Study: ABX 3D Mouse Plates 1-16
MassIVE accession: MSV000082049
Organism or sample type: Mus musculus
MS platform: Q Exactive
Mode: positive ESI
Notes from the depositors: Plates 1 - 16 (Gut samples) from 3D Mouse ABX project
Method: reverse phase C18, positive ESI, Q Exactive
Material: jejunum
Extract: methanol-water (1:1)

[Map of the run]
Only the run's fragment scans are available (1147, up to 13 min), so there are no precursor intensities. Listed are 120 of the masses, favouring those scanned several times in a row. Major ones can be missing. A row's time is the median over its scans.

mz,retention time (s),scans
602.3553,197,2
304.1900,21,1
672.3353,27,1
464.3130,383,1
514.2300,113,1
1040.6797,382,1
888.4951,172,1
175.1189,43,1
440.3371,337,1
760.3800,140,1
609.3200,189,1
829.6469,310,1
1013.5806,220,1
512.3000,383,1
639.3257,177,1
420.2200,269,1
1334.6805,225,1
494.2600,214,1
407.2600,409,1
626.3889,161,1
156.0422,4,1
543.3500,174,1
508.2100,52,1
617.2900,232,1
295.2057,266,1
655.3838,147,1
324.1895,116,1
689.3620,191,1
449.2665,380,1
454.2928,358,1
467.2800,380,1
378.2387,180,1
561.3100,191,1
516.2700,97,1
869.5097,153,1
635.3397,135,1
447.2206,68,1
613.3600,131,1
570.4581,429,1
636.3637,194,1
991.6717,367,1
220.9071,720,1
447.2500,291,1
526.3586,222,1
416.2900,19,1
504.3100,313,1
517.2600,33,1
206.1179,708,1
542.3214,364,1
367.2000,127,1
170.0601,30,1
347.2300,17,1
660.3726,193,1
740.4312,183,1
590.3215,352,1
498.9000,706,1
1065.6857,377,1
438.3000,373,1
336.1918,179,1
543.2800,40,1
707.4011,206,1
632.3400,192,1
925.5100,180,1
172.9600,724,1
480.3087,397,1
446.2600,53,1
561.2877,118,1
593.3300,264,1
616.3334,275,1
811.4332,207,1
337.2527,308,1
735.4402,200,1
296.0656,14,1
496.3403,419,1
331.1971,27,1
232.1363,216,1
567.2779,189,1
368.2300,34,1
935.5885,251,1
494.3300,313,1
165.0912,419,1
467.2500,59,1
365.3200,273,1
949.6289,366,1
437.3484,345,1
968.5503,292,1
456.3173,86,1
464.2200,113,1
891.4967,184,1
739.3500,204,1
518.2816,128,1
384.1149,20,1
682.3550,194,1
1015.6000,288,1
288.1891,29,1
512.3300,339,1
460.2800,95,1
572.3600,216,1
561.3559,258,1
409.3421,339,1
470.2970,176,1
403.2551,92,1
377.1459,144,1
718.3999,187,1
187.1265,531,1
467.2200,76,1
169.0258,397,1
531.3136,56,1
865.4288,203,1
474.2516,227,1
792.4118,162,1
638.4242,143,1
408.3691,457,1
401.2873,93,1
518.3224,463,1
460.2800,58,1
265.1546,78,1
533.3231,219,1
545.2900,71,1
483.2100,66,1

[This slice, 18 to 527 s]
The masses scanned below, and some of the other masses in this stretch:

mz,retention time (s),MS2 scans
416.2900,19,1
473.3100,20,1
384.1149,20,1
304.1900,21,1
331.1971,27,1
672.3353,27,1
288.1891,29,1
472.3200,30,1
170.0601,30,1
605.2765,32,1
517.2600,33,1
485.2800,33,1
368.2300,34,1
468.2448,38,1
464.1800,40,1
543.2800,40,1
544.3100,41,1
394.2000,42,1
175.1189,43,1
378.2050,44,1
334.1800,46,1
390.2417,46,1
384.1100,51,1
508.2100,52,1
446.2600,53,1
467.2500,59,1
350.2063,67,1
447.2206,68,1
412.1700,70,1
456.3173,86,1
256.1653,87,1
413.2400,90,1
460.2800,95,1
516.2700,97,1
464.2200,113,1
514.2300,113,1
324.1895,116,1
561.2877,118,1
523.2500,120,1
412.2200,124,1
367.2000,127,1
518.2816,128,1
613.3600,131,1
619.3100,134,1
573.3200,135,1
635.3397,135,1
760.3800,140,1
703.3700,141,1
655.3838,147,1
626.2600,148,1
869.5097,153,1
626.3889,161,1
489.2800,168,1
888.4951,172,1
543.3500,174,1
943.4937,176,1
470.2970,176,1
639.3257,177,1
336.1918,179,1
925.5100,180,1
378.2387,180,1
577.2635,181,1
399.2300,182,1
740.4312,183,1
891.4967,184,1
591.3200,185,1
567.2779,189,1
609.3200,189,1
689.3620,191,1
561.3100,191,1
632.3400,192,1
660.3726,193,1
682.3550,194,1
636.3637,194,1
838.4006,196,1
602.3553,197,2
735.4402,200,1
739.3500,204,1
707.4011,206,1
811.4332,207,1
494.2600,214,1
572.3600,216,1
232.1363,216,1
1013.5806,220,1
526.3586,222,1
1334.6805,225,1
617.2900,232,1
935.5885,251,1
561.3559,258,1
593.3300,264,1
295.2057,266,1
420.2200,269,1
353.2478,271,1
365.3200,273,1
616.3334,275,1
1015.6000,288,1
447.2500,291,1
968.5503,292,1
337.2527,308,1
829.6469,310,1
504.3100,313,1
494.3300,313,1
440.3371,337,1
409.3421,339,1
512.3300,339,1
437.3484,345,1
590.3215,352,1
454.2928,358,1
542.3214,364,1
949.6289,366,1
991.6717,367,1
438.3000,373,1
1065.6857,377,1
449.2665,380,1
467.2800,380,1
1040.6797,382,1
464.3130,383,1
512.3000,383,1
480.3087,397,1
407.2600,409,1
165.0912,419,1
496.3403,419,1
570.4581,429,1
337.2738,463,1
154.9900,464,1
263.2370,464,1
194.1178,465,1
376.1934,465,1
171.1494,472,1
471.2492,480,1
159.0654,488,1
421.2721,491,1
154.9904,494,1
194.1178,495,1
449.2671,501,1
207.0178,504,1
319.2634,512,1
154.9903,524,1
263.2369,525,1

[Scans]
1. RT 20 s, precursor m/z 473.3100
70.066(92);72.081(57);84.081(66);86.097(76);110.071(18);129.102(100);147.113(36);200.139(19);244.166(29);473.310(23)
Assigned product ions: 86.097 C5H12N+, 84.081 C5H10N+, 72.081 C4H10N+, 70.066 C4H8N+. Likely formula C21H40N6O6 ([M+H]+, ion C21H41N6O6+).

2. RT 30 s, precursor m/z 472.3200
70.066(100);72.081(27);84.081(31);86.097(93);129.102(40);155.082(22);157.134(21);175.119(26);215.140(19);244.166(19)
By mass alone: 155.082 C7H11N2O2+, 86.097 C5H12N+, 84.081 C5H10N+, 72.081 C4H10N+, 70.066 C4H8N+. Commonly read as 86.097 (leucine or isoleucine immonium), 84.081 (lysine or pipecolate immonium), 70.066 (proline immonium), though other structures fit.

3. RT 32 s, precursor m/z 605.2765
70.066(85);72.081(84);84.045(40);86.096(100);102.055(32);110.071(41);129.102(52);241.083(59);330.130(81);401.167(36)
By mass alone: 110.071 C5H8N3+, 86.096 C5H12N+, 84.045 C4H6NO+, 72.081 C4H10N+, 70.066 C4H8N+. Commonly read as 110.071 (histidine immonium), 86.096 (leucine or isoleucine immonium), 84.045 (glutamate or glutamine fragment), though other structures fit.

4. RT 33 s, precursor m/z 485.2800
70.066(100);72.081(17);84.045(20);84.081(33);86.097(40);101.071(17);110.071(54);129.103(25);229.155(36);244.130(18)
By mass alone: 110.071 C5H8N3+, 86.097 C5H12N+, 84.081 C5H10N+, 84.045 C4H6NO+, 70.066 C4H8N+. Commonly read as 110.071 (histidine immonium), 86.097 (leucine or isoleucine immonium), 84.081 (lysine or pipecolate immonium), though other structures fit.

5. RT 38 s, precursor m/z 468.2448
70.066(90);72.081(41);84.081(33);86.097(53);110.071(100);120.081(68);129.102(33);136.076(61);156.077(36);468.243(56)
Tentative composition C21H34N5O7+. This ion alone may not settle the call.

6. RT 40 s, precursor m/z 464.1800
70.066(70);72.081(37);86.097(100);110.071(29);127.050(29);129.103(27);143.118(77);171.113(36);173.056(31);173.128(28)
Assigned product ions: 173.056 C6H9N2O4+, 171.113 C8H15N2O2+, 143.118 C7H15N2O+, 86.097 C5H12N+, 72.081 C4H10N+, 70.066 C4H8N+. Tentative composition C17H30N5O8S+.

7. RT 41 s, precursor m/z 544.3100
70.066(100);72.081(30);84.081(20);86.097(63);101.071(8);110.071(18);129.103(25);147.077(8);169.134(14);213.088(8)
By mass alone: 110.071 C5H8N3+, 86.097 C5H12N+, 84.081 C5H10N+, 72.081 C4H10N+, 70.066 C4H8N+. Commonly read as 110.071 (histidine immonium), 86.097 (leucine or isoleucine immonium), 84.081 (lysine or pipecolate immonium), though other structures fit.

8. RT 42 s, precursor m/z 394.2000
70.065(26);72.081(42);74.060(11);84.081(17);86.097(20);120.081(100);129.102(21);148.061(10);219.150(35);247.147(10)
By mass alone: 120.081 C8H10N+, 86.097 C5H12N+, 84.081 C5H10N+, 72.081 C4H10N+, 70.065 C4H8N+. Commonly read as 120.081 (phenylalanine immonium), 84.081 (lysine or pipecolate immonium), 70.065 (proline immonium), though other structures fit. Formula candidates: C16H32N3O6S+ 0.46.

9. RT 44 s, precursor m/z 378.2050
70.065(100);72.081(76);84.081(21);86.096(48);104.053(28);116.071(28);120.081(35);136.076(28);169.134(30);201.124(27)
By mass alone: 169.134 C9H17N2O+, 120.081 C8H10N+, 86.096 C5H12N+, 72.081 C4H10N+, 70.065 C4H8N+. Commonly read as 120.081 (phenylalanine immonium), 86.096 (leucine or isoleucine immonium), 70.065 (proline immonium), though other structures fit. Formula candidates: C16H32N3O5S+ 0.44.

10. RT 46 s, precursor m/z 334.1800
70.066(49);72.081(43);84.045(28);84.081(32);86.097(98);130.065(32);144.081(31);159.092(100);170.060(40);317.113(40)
Assigned ions: 159.092 C10H11N2+, 86.097 C5H12N+. Likely formula C14H27N3O4S ([M+H]+, ion C14H28N3O4S+).

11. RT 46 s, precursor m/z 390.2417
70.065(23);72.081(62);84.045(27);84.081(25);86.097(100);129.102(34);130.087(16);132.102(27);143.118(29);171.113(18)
Formula candidates: C18H36N3O4S+ 0.51. The first would be C18H35N3O4S as [M+H]+. If C18H36N3O4S+: fragment formulas: 143.118 C7H15N2O+, 86.097 C5H12N+, 84.045 C4H6NO+, 72.081 C4H10N+.

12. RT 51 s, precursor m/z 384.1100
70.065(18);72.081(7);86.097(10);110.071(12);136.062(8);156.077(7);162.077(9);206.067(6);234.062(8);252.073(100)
By mass alone: 162.077 C7H8N5+, 136.062 C5H6N5+, 110.071 C5H8N3+, 86.097 C5H12N+, 70.065 C4H8N+. Commonly read as 70.065 (proline immonium), though other structures fit.

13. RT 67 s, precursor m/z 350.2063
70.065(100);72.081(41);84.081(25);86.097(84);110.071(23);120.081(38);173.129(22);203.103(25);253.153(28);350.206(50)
Assigned ions: 86.097 C5H12N+, 70.065 C4H8N+. Likely formula C16H29N3O4 ([M+Na]+, ion C16H29N3NaO4+).

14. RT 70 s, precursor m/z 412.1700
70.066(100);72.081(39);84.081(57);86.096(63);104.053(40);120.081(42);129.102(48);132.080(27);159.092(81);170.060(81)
By mass alone: 159.092 C10H11N2+, 120.081 C8H10N+, 86.096 C5H12N+, 84.081 C5H10N+, 70.066 C4H8N+. Commonly read as 159.092 (tryptophan immonium), 120.081 (phenylalanine immonium), 86.096 (leucine or isoleucine immonium), though other structures fit. Formula candidates: C22H26N3O3S+ 0.10.

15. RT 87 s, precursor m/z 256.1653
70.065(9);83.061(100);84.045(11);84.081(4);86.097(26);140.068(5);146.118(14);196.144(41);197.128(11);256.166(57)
Neutral losses: C2H4O2 to 196.144. Tentative composition C12H22N3O3+. This ion alone may not settle the call.

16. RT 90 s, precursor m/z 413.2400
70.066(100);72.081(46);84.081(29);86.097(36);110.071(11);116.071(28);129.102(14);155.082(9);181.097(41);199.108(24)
Tentative composition C19H33N4O6+.
Ranked candidates for C19H32N4O6 [M+H]+: CC(C)C(NC(=O)C(NC(=O)C1CCCN1)C(C)O)C(=O)N1CCCC1C(=O)O (in silico), p=13% | other, p=87%

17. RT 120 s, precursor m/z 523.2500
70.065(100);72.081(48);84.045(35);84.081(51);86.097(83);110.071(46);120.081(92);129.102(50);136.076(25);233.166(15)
By mass alone: 120.081 C8H10N+, 86.097 C5H12N+, 84.081 C5H10N+, 72.081 C4H10N+, 70.065 C4H8N+. Commonly read as 120.081 (phenylalanine immonium), 86.097 (leucine or isoleucine immonium), 84.081 (lysine or pipecolate immonium), though other structures fit. Formula candidates: C22H39N2O12+ 0.43.

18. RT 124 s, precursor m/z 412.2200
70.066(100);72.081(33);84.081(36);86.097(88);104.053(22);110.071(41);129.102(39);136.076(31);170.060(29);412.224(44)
By mass alone: 110.071 C5H8N3+, 86.097 C5H12N+, 84.081 C5H10N+, 72.081 C4H10N+, 70.066 C4H8N+. Commonly read as 110.071 (histidine immonium), 86.097 (leucine or isoleucine immonium), 84.081 (lysine or pipecolate immonium), though other structures fit.

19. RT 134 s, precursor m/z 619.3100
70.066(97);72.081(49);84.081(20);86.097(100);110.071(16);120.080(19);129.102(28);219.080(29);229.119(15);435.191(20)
By mass alone: 120.080 C8H10N+, 86.097 C5H12N+, 84.081 C5H10N+, 72.081 C4H10N+, 70.066 C4H8N+. Commonly read as 120.080 (phenylalanine immonium), 86.097 (leucine or isoleucine immonium), 84.081 (lysine or pipecolate immonium), though other structures fit.

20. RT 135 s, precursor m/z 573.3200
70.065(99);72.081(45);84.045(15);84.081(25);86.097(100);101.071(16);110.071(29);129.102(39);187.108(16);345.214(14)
By mass alone: 110.071 C5H8N3+, 86.097 C5H12N+, 84.081 C5H10N+, 72.081 C4H10N+, 70.065 C4H8N+. Commonly read as 110.071 (histidine immonium), 86.097 (leucine or isoleucine immonium), 84.081 (lysine or pipecolate immonium), though other structures fit. Formula candidates: C28H49N2O8S+ 0.19.

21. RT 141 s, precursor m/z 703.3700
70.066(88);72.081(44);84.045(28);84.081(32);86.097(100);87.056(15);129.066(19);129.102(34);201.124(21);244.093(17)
By mass alone: 86.097 C5H12N+, 84.081 C5H10N+, 84.045 C4H6NO+, 72.081 C4H10N+, 70.066 C4H8N+. Commonly read as 86.097 (leucine or isoleucine immonium), 84.081 (lysine or pipecolate immonium), 84.045 (glutamate or glutamine fragment), though other structures fit.

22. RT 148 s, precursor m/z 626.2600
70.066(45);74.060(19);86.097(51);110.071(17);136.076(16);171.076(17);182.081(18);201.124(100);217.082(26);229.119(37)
By mass alone: 171.076 C7H11N2O3+, 110.071 C5H8N3+, 86.097 C5H12N+, 74.060 C3H8NO+, 70.066 C4H8N+. Commonly read as 110.071 (histidine immonium), 86.097 (leucine or isoleucine immonium), 70.066 (proline immonium), though other structures fit.

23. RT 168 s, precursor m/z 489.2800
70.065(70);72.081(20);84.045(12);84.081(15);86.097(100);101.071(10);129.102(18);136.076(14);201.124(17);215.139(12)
Formula candidates: C23H41N2O9+ 0.56. If C23H41N2O9+: fragments: 201.124 C9H17N2O3+, 86.097 C5H12N+, 72.081 C4H10N+, 70.065 C4H8N+.

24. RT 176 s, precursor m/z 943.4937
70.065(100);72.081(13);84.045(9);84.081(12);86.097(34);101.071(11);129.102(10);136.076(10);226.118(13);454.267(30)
By mass alone: 101.071 C4H9N2O+, 86.097 C5H12N+, 84.081 C5H10N+, 72.081 C4H10N+, 70.065 C4H8N+. Commonly read as 86.097 (leucine or isoleucine immonium), 70.065 (proline immonium), though other structures fit.

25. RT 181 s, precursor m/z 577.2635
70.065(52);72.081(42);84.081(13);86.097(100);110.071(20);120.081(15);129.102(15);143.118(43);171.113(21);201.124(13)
Tentative composition C29H38N4NaO7+. This ion alone may not settle the call.

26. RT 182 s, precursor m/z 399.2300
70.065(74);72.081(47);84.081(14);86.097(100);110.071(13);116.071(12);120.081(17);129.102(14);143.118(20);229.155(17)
By mass alone: 143.118 C7H15N2O+, 120.081 C8H10N+, 86.097 C5H12N+, 72.081 C4H10N+, 70.065 C4H8N+. Commonly read as 120.081 (phenylalanine immonium), 86.097 (leucine or isoleucine immonium), 70.065 (proline immonium), though other structures fit.

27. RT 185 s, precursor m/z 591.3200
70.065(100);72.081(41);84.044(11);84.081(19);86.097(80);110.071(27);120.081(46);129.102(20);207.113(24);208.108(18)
By mass alone: 120.081 C8H10N+, 110.071 C5H8N3+, 86.097 C5H12N+, 72.081 C4H10N+, 70.065 C4H8N+. Commonly read as 120.081 (phenylalanine immonium), 110.071 (histidine immonium), 86.097 (leucine or isoleucine immonium), though other structures fit.

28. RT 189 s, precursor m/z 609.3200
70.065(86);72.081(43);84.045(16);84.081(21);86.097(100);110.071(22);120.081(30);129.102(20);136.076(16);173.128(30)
By mass alone: 120.081 C8H10N+, 110.071 C5H8N3+, 86.097 C5H12N+, 72.081 C4H10N+, 70.065 C4H8N+. Commonly read as 120.081 (phenylalanine immonium), 110.071 (histidine immonium), 86.097 (leucine or isoleucine immonium), though other structures fit. Formula candidates: C31H49N2O8S+ 0.10.

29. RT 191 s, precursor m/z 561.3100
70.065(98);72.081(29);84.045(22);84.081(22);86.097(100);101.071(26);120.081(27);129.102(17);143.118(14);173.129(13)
By mass alone: 120.081 C8H10N+, 101.071 C4H9N2O+, 86.097 C5H12N+, 72.081 C4H10N+, 70.065 C4H8N+. Commonly read as 120.081 (phenylalanine immonium), 86.097 (leucine or isoleucine immonium), 70.065 (proline immonium), though other structures fit. Formula candidates: C29H45N4O5S+ 0.11.

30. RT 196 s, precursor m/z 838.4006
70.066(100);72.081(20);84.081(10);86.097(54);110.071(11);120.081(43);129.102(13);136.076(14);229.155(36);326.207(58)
Likely formula C23H26N2O5 ([2M+NH4]+, ion C46H56N5O10+). This ion alone may not settle the call.

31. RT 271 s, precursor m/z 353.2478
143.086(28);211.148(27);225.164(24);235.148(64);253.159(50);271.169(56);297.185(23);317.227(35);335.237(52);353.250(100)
Assigned product ions: 335.237 C24H31O+, 317.227 C24H29+, 271.169 C18H23O2+, 253.159 C18H21O+, 235.148 C18H19+, 143.086 C11H11+. The ion is C24H33O2+.

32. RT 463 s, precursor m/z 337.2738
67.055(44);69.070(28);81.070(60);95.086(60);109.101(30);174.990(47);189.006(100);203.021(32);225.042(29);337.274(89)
Peaks explained: 109.101 C8H13+, 95.086 C7H11+, 81.070 C6H9+, 67.055 C5H7+. The ion is C21H37O3+.

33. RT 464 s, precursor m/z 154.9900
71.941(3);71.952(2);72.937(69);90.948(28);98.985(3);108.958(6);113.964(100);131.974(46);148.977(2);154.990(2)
Reads as inorganic or metal-containing ion.

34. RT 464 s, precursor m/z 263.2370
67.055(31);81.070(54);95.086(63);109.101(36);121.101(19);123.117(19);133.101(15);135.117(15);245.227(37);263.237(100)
Neutral losses: H2O to 245.227. The ion is C18H31O+.

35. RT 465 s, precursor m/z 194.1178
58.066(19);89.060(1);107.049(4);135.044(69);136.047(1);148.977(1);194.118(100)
Neutral losses: C3H9N to 135.044. Assigned ions: 135.044 C8H7O2+, 107.049 C7H7O+, 58.066 C3H8N+. [M]+ of C11H16NO2; best candidate, uncertain: (4-carboxyphenyl)methyl-trimethylazanium, C[N+](C)(C)Cc1ccc(C(=O)O)cc1.
Ranked candidates for C11H16NO2 [M]+: (4-carboxyphenyl)methyl-trimethylazanium, C[N+](C)(C)Cc1ccc(C(=O)O)cc1, p=58% | (3-carboxyphenyl)methyl-trimethylazanium, C[N+](C)(C)Cc1cccc(C(=O)O)c1, p=6% | other, p=36%

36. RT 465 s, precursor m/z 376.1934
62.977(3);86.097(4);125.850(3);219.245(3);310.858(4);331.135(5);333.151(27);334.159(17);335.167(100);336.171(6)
Formula candidates: C21H30NO3S+ 0.70. The first would be C21H29NO3S as [M+H]+. If C21H30NO3S+: fragment formulas: 335.167 C19H27O3S+, 333.151 C19H25O3S+, 86.097 C5H12N+.

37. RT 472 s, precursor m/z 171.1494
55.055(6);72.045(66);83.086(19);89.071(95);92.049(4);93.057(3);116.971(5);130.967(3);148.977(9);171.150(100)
Fragment formulas: 89.071 C3H9N2O+, 83.086 C6H11+, 72.045 C3H6NO+. [M+H]+ of C9H18N2O; best candidate, uncertain: 3-Cyclohexyl-1,1-dimethylurea, CN(C)C(=O)NC1CCCCC1.
Ranked candidates for C9H18N2O [M+H]+: 3-Cyclohexyl-1,1-dimethylurea, CN(C)C(=O)NC1CCCCC1, p=59% | other, p=41%

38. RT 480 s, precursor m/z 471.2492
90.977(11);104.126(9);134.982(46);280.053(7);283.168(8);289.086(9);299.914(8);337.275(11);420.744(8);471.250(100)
Tentative composition C22H41NaO7P+. A better scan would help confirm this.

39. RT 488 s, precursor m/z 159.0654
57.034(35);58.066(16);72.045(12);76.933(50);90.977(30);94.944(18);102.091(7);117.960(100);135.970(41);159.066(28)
Tentative composition C7H11O4+. A better scan would help confirm this.

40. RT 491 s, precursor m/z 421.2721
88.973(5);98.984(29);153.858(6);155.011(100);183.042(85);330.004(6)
Assigned ions: 183.042 C5H12O5P+, 155.011 C3H8O5P+, 98.984 H4O4P+. Tentative composition C21H42O6P+.

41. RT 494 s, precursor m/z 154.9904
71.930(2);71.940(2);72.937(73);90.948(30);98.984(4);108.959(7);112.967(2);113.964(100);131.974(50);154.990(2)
Reads as inorganic or metal-containing ion.

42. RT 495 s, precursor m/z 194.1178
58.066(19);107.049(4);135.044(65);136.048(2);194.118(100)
Neutral losses: C3H9N to 135.044. Assigned product ions: 135.044 C8H7O2+, 107.049 C7H7O+, 58.066 C3H8N+. [M]+ of C11H16NO2; best candidate, uncertain: (4-carboxyphenyl)methyl-trimethylazanium, C[N+](C)(C)Cc1ccc(C(=O)O)cc1.
Ranked candidates for C11H16NO2 [M]+: (4-carboxyphenyl)methyl-trimethylazanium, C[N+](C)(C)Cc1ccc(C(=O)O)cc1, p=58% | (3-carboxyphenyl)methyl-trimethylazanium, C[N+](C)(C)Cc1cccc(C(=O)O)c1, p=6% | other, p=36%

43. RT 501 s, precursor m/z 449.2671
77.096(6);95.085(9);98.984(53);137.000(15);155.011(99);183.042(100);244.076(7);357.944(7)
Tentative composition C22H42O7P+. This ion alone may not settle the call.

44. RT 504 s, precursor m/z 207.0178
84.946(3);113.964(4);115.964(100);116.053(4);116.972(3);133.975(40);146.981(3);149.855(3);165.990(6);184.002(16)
Reads as inorganic or metal-containing ion.

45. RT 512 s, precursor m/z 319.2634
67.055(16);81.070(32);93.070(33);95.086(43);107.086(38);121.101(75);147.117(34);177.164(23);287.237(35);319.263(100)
Neutral losses: CH4O to 287.237. Assigned ions: 287.237 C20H31O+, 121.101 C9H13+, 107.086 C8H11+, 95.086 C7H11+. Tentatively the lipid FA 20:3;O methyl ester (C21H36O3, [M+H-H2O]+).

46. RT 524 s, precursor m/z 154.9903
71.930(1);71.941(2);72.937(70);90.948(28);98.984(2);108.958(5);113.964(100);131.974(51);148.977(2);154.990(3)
Reads as inorganic or metal-containing ion.

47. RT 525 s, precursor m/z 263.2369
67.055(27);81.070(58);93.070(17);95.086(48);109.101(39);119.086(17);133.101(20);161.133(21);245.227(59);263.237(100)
Neutral losses: H2O to 245.227. Peaks explained: 245.227 C18H29+, 109.101 C8H13+, 95.086 C7H11+, 81.070 C6H9+. The ion is C18H31O+.

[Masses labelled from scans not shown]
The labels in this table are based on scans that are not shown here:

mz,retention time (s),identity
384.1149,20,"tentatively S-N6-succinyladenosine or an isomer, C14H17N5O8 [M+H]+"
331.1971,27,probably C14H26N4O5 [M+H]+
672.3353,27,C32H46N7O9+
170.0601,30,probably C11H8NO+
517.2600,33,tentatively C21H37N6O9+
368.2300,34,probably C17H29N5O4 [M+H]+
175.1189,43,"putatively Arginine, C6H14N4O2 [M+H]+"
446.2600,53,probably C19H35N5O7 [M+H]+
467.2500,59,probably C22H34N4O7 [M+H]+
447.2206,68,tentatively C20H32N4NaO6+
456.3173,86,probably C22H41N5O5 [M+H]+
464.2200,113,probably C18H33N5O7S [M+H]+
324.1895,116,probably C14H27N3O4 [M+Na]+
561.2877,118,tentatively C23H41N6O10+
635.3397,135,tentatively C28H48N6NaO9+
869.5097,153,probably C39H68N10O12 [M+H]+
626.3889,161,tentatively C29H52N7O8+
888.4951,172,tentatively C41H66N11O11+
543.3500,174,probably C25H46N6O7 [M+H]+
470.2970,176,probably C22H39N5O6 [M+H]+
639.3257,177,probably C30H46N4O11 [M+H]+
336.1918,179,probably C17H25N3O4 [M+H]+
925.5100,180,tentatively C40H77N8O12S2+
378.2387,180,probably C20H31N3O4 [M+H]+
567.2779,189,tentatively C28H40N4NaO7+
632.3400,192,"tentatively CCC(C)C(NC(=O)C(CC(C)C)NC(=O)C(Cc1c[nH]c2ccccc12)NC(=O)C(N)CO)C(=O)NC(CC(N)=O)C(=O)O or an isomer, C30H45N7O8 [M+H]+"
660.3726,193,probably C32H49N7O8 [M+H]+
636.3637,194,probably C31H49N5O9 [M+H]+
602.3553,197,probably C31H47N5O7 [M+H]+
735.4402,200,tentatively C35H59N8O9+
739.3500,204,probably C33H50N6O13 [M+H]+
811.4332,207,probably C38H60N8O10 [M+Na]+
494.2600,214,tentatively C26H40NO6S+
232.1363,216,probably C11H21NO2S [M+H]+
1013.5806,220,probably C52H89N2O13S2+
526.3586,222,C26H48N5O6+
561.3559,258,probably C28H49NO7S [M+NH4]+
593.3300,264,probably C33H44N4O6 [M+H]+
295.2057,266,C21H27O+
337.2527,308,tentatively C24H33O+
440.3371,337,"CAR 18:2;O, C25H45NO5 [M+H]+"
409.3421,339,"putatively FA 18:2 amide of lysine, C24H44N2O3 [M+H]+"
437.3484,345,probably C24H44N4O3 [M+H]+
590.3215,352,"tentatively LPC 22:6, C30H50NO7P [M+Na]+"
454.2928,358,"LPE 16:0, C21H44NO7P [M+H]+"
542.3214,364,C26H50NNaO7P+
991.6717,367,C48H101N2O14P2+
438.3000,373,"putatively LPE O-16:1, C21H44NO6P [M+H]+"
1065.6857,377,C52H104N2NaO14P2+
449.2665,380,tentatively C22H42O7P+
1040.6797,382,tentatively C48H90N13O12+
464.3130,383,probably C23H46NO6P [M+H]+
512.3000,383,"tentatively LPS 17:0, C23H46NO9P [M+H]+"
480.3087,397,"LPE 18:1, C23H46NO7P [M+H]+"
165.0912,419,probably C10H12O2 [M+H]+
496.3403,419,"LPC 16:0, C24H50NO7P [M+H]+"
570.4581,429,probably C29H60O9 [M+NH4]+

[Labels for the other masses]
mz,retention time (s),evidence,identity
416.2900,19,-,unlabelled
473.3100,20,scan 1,probably C21H40N6O6 [M+H]+
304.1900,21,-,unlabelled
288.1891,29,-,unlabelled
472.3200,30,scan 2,unlabelled
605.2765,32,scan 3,unlabelled
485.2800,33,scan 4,unlabelled
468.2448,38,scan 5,tentatively C21H34N5O7+
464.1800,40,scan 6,tentatively C17H30N5O8S+
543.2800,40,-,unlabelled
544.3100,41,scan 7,unlabelled
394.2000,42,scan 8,unlabelled
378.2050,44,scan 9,unlabelled
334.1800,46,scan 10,probably C14H27N3O4S [M+H]+
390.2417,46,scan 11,unlabelled
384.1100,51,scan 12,unlabelled
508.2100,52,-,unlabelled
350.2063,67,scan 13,probably C16H29N3O4 [M+Na]+
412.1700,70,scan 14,unlabelled
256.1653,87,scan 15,tentatively C12H22N3O3+
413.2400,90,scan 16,tentatively C19H33N4O6+
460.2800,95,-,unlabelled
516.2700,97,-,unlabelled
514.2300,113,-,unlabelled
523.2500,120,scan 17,unlabelled
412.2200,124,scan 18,unlabelled
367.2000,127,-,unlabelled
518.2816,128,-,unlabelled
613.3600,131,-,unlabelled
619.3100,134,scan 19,unlabelled
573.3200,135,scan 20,unlabelled
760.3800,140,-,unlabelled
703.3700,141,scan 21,unlabelled
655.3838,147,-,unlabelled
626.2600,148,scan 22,unlabelled
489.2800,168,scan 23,unlabelled
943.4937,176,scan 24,unlabelled
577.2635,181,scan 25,tentatively C29H38N4NaO7+
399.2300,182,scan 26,unlabelled
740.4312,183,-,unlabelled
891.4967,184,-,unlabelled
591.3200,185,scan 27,unlabelled
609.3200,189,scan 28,unlabelled
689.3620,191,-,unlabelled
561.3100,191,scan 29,unlabelled
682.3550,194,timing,probably [M+Na]+ of the molecule that gives 660.3726 (C32H49N7O8)
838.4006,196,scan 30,probably C23H26N2O5 [2M+NH4]+
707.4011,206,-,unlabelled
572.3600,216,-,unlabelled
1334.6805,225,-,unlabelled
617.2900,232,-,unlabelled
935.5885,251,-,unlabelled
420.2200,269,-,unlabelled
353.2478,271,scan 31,C24H33O2+
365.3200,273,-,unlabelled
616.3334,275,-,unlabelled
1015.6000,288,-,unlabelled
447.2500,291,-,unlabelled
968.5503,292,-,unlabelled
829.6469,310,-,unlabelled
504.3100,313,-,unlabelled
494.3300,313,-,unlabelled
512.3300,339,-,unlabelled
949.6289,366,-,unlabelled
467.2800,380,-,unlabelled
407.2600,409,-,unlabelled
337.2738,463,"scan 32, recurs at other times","probably C21H37O3+ (perhaps background, or a peak's tail)"
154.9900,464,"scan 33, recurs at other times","probably an inorganic or metal-containing ion (perhaps background, or a peak's tail)"
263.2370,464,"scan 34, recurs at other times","C18H31O+ (perhaps background, or a peak's tail)"
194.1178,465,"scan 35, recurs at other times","tentatively (4-carboxyphenyl)methyl-trimethylazanium, C11H16NO2 [M]+, usually a lab contaminant (perhaps background, or a peak's tail)"
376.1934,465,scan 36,unlabelled
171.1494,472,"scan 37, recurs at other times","tentatively 3-Cyclohexyl-1,1-dimethylurea, C9H18N2O [M+H]+ (perhaps background, or a peak's tail)"
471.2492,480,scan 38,tentatively C22H41NaO7P+
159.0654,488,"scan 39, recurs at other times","tentatively C7H11O4+ (perhaps background, or a peak's tail)"
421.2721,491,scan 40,tentatively C21H42O6P+
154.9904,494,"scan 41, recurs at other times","probably an inorganic or metal-containing ion (perhaps background, or a peak's tail)"
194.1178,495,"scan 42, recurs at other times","tentatively (4-carboxyphenyl)methyl-trimethylazanium, C11H16NO2 [M]+, usually a lab contaminant (perhaps background, or a peak's tail)"
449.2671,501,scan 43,tentatively C22H42O7P+
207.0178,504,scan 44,probably an inorganic or metal-containing ion
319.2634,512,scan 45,"tentatively FA 20:3;O methyl ester, C21H36O3 [M+H-H2O]+"
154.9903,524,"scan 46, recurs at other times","probably an inorganic or metal-containing ion (perhaps background, or a peak's tail)"
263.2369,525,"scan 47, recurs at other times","C18H31O+ (perhaps background, or a peak's tail)"

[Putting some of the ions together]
- At 193 s, 2 masses probably come from one molecule, C32H49N7O8: 660.3726 [M+H]+ and 682.3550 [M+Na]+.